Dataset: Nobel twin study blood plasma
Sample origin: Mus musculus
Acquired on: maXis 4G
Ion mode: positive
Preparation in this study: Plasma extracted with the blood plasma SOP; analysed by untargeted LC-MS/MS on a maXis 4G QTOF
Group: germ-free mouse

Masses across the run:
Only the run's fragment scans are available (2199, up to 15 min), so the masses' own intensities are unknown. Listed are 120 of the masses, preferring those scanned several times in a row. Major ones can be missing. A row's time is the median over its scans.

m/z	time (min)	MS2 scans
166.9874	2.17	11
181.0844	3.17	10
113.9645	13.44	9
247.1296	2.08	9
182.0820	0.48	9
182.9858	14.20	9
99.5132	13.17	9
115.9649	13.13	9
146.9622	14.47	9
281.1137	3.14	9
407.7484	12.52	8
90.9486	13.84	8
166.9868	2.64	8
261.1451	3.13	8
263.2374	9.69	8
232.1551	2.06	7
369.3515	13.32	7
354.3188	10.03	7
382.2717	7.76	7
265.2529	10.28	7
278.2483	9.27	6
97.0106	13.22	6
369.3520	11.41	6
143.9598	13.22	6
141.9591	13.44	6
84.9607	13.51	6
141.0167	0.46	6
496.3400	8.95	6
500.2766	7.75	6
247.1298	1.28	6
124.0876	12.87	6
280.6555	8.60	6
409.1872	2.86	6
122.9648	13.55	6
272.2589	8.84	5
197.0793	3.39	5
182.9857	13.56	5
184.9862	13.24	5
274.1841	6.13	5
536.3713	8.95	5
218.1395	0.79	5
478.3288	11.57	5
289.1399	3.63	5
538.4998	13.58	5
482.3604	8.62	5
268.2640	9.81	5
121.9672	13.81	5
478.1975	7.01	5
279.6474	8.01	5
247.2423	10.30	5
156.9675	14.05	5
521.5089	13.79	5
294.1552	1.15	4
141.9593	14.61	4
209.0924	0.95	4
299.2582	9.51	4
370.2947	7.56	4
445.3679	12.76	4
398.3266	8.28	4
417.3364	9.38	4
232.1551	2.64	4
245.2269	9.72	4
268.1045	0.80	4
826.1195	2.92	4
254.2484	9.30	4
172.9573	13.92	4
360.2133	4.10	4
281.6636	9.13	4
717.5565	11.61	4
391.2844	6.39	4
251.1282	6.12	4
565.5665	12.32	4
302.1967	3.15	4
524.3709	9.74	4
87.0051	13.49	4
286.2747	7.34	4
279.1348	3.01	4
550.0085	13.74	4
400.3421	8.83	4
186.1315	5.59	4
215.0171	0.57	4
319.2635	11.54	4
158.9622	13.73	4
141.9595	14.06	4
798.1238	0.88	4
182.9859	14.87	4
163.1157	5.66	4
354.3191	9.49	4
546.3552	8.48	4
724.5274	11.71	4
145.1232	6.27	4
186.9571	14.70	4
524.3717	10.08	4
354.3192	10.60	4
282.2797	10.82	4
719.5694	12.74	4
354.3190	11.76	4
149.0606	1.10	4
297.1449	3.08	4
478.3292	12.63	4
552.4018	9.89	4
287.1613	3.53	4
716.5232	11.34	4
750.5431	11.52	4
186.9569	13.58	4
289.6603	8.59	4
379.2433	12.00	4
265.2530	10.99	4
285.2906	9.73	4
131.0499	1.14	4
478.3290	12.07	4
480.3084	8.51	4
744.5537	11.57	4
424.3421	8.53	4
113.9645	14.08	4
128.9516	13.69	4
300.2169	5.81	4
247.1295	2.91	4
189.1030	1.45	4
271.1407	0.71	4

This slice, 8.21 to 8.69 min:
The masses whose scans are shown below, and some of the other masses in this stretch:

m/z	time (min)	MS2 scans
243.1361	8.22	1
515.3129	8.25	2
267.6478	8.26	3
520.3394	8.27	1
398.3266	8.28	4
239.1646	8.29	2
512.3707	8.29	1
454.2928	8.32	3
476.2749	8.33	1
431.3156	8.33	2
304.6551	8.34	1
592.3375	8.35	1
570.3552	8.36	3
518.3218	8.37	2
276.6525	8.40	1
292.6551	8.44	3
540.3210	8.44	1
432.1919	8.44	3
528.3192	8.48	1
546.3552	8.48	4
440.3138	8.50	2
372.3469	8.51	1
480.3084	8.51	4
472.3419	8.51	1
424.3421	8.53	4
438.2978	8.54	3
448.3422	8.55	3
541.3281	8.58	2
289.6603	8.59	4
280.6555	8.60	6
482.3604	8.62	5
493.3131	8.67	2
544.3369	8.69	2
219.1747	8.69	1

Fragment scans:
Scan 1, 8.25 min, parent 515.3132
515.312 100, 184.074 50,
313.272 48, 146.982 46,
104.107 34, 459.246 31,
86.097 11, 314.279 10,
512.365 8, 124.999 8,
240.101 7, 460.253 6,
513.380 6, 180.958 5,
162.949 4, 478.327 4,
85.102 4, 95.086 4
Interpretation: By mass alone: 104.107 C5H14NO+, 95.086 C7H11+, 86.097 C5H12N+, 85.102 C6H13+. Commonly read as 104.107 (choline), though other structures fit. Formula: undetermined. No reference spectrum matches.

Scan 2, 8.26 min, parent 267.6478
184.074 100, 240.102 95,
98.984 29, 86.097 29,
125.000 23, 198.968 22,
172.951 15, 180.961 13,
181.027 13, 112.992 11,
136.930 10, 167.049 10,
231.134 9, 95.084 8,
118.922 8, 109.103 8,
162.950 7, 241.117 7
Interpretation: Formula: undetermined. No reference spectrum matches.

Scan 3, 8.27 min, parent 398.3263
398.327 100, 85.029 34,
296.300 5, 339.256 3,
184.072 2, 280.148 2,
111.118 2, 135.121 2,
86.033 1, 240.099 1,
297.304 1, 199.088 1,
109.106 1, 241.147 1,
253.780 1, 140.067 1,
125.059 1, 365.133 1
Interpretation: [M+H]+ of CAR 16:1, C23H43NO4 (rule-based lipid annotation).
Peak assignments: 398.327: precursor; 339.256: C20H35O4+ loss of C3H9N; 111.118: C8H15+; 85.029: C4H5O2+

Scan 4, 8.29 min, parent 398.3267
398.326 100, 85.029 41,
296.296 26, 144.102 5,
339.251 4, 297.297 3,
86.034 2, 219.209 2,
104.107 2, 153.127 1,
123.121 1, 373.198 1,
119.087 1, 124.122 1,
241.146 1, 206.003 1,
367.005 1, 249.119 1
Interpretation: Ion formula C23H44NO4+; adduct and structure open. A better scan would help confirm this.
Peak assignments: 398.326: precursor; 296.296: C19H38NO+ loss of C4H6O3; 144.102: C7H14NO2+; 104.107: C5H14NO+; 85.029: C4H5O2+

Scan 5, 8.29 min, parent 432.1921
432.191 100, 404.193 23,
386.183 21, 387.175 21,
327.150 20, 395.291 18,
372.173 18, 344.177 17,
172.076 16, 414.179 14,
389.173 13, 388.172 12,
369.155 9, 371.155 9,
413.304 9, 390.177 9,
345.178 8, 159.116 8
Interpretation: Mass differences fit C2H4O2 to 372.173. Formula: undetermined. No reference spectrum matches.

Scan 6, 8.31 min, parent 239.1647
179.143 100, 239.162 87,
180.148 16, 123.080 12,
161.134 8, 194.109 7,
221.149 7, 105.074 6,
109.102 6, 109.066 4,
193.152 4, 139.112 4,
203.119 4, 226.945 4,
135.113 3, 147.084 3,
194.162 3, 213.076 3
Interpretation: By mass alone: 161.134 C12H17+, 109.102 C8H13+. Formula: undetermined. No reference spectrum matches.

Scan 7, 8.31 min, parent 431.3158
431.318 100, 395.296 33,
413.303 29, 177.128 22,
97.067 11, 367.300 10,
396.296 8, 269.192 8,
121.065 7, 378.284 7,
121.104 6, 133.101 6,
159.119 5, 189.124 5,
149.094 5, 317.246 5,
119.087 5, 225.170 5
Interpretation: Ion formula C27H43O4+; adduct and structure open. A better scan would help confirm this.

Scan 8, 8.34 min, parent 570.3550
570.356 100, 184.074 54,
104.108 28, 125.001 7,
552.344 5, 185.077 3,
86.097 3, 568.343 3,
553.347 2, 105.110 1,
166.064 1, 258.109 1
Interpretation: Lipid: LPC 22:5 (C30H52NO7P, [M+H]+).
Peak assignments: 570.356: precursor; 184.074: C5H15NO4P+; 125.001: C2H6O4P+; 104.108: C5H14NO+; 86.097: C5H12N+

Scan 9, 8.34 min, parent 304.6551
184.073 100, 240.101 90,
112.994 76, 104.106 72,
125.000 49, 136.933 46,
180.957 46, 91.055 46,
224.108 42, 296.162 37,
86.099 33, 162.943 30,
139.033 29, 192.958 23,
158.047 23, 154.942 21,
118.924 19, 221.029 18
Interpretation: By mass alone: 91.055 C7H7+. Commonly read as 91.055 (benzyl or tropylium), though other structures fit. Formula: undetermined. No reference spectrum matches.

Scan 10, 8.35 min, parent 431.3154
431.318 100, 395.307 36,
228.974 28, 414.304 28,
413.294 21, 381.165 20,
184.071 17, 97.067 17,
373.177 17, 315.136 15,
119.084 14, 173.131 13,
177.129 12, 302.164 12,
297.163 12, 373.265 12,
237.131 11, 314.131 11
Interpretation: Formula: undetermined. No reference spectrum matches.

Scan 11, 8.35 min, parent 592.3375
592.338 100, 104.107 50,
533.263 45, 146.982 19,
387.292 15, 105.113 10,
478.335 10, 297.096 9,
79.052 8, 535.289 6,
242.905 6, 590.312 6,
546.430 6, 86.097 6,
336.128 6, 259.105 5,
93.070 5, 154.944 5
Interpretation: Comes out with scan 8, and the two masses fit one molecule, C30H52NO7P, as [M+H]+ there and [M+Na]+ here. Likely the lipid LPC 22:5 (C30H52NO7P, [M+Na]+).
Peak assignments: 592.338: precursor; 387.292: C25H39O3+; 146.982: C2H5NaO4P+; 104.107: C5H14NO+; 93.070: C7H9+; 86.097: C5H12N+

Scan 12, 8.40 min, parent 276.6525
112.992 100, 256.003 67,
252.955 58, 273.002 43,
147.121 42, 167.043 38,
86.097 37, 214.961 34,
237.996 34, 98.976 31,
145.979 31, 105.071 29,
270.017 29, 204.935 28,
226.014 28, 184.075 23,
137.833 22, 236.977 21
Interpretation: Formula: undetermined. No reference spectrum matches.

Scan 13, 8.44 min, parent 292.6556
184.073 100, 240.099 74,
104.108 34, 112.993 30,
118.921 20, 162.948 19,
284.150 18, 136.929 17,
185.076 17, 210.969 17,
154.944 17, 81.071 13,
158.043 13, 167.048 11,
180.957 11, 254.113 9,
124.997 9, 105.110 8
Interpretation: By mass alone: 81.071 C6H9+. Formula: undetermined. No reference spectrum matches.

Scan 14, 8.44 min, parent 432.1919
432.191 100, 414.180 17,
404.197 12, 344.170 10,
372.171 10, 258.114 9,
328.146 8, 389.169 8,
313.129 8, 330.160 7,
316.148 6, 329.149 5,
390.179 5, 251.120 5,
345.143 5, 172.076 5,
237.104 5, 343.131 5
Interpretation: Mass differences fit C2H4O2 to 372.171. Formula: undetermined. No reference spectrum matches.

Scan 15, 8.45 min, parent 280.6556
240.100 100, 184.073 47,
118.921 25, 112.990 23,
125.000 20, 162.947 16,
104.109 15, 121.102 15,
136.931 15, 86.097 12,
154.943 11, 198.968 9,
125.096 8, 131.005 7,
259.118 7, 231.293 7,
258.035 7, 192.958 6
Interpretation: Likely inorganic or metal-containing ion. A better scan would help confirm this.

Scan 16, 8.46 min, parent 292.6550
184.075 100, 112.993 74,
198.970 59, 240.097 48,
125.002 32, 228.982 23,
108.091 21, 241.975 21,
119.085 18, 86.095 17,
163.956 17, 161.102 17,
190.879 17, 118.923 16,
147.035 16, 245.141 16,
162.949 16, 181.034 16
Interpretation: Formula: undetermined. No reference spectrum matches.

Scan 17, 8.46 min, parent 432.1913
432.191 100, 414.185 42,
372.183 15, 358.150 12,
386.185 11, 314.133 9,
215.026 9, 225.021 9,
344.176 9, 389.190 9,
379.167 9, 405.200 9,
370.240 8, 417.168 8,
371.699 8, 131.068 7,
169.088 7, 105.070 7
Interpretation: Mass differences fit H2O to 414.185. By mass alone: 105.070 C8H9+. Formula: undetermined. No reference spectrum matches.

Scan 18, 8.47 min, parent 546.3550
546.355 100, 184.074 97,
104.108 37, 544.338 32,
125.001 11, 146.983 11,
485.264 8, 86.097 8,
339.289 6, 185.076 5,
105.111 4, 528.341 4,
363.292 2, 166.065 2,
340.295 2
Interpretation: Likely the lipid LPC 20:3 (C28H52NO7P, [M+H]+).
Peak assignments: 546.355: precursor; 184.074: C5H15NO4P+; 125.001: C2H6O4P+; 104.108: C5H14NO+; 86.097: C5H12N+

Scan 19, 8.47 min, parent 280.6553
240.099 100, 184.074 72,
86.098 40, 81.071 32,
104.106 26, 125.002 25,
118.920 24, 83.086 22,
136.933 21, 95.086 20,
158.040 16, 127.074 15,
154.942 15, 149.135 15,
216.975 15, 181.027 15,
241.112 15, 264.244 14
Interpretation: Likely inorganic or metal-containing ion. A better scan would help confirm this.

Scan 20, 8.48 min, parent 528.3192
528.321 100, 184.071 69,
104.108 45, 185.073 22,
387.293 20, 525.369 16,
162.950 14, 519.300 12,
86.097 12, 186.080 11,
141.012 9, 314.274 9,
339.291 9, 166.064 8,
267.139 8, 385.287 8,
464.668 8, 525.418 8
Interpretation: By mass alone: 104.108 C5H14NO+, 86.097 C5H12N+. Commonly read as 104.108 (choline), though other structures fit. Formula: undetermined. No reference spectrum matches.

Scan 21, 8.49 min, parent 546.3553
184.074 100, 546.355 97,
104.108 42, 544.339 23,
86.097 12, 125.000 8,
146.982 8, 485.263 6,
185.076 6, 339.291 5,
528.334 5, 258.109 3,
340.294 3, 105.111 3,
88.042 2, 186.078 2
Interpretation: Likely the lipid LPC 20:3 (C28H52NO7P, [M+H]+).
Peak assignments: 546.355: precursor; 339.291: C21H39O3+; 184.074: C5H15NO4P+; 125.000: C2H6O4P+; 104.108: C5H14NO+; 86.097: C5H12N+

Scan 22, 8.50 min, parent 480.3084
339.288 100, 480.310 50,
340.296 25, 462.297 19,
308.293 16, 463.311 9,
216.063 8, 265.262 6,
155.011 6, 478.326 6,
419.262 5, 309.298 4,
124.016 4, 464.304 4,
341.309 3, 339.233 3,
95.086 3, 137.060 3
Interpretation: Ion formula C23H47NO7P+; adduct and structure open. A better scan would help confirm this.

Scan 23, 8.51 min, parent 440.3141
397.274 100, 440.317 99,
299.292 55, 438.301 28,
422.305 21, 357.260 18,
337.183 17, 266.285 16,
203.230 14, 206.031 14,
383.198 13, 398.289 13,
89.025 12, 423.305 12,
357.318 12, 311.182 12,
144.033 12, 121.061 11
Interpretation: A weak lead: FA 18:1 amide of dopamine, C26H43NO3, [M+Na]+.

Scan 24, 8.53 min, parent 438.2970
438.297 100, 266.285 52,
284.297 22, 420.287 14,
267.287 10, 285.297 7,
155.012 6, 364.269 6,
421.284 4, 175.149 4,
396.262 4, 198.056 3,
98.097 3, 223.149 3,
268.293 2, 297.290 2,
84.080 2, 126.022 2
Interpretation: Candidate ion formulas, none certain: C23H40N3O5+ 0.66. Top candidate: [M+H]+ of C23H39N3O5. If C23H40N3O5+: assigned ions: 420.287 C23H38N3O4+, 297.290 C18H37N2O+, 266.285 C18H36N+, 223.149 C17H19+, 198.056 C12H8NO2+, 175.149 C13H19+, 98.097 C6H12N+, 84.080 C5H10N+. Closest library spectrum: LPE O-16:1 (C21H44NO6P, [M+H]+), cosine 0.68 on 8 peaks; too weak to name it.

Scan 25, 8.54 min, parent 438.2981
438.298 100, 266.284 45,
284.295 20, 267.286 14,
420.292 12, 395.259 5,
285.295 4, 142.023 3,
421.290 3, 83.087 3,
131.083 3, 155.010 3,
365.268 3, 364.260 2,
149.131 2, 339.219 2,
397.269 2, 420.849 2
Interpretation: Ion formula C21H45NO6P+; adduct and structure open. A better scan would help confirm this.

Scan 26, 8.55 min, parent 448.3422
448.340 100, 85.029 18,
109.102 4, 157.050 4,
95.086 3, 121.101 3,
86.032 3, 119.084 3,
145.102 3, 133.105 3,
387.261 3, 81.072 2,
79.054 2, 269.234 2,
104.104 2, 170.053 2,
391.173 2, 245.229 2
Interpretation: Candidate ion formulas, none certain: C27H46NO4+ 0.73. Top candidate: [M+H]+ of C27H45NO4. If C27H46NO4+: fragments: 245.229 C18H29+, 157.050 C7H9O4+, 145.102 C11H13+, 121.101 C9H13+, 109.102 C8H13+, 95.086 C7H11+, 85.029 C4H5O2+, 79.054 C6H7+. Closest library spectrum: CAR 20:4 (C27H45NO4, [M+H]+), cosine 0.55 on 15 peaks; too weak to name it.

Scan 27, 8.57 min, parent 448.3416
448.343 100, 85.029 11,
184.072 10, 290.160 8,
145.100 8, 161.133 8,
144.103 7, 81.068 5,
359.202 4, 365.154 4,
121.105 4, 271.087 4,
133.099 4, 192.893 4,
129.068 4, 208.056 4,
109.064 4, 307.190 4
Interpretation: By mass alone: 161.133 C12H17+, 85.029 C4H5O2+. Formula: undetermined. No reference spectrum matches.

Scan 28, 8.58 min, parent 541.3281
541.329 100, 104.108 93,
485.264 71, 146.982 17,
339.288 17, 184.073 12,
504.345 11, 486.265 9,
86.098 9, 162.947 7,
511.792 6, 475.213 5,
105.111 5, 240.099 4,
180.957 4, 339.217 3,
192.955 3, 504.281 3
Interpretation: Tentative composition C27H51NaO7P+. Another ion of the same compound would help confirm this.

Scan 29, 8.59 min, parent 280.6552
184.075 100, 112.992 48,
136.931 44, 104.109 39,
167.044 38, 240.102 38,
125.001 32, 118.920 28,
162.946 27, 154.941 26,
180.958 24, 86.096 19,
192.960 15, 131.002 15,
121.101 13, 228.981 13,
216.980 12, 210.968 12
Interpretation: Likely inorganic or metal-containing ion. A better scan would help confirm this.

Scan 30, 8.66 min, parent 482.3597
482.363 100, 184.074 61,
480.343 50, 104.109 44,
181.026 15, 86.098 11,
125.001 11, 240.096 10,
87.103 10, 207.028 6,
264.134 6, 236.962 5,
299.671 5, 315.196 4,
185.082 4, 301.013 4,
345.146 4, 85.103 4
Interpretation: Ion formula C24H53NO6P+; adduct and structure open. A better scan would help confirm this.

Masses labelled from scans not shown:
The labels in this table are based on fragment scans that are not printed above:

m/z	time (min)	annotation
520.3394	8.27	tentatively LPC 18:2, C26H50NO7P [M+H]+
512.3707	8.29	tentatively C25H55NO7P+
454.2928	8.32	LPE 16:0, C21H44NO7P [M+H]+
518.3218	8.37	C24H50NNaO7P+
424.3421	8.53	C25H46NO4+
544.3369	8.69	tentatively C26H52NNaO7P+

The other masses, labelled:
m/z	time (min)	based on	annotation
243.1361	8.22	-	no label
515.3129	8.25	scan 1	no label
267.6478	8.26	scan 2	no label
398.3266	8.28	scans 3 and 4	CAR 16:1, C23H43NO4 [M+H]+
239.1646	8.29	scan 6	no label
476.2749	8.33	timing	probably [M+Na]+ of the molecule that gives 454.2928 (LPE 16:0)
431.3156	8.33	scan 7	probably C27H43O4+
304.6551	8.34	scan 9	no label
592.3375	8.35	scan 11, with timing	probably [M+Na]+ of the molecule that gives 570.3552 (LPC 22:5)
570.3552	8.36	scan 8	LPC 22:5, C30H52NO7P [M+H]+
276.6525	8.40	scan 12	no label
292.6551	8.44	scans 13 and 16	no label
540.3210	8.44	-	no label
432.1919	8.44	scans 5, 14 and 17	no label
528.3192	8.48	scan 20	no label
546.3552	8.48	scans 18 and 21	likely LPC 20:3, C28H52NO7P [M+H]+
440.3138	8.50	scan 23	tentatively FA 18:1 amide of dopamine, C26H43NO3 [M+Na]+
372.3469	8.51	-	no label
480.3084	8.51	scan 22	probably C23H47NO7P+
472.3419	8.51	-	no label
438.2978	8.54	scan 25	probably C21H45NO6P+
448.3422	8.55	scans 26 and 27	no label
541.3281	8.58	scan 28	tentatively C27H51NaO7P+
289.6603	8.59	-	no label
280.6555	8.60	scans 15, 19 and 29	probably an inorganic or metal-containing ion
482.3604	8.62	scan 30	probably C24H53NO6P+
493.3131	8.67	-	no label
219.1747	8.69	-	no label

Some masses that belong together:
- At 8.32 min, 2 masses probably come from one molecule, LPE 16:0 (C21H44NO7P): 454.2928 [M+H]+ and 476.2749 [M+Na]+.
- At 8.36 min, 2 masses probably come from one molecule, LPC 22:5 (C30H52NO7P): 570.3552 [M+H]+ and 592.3375 [M+Na]+.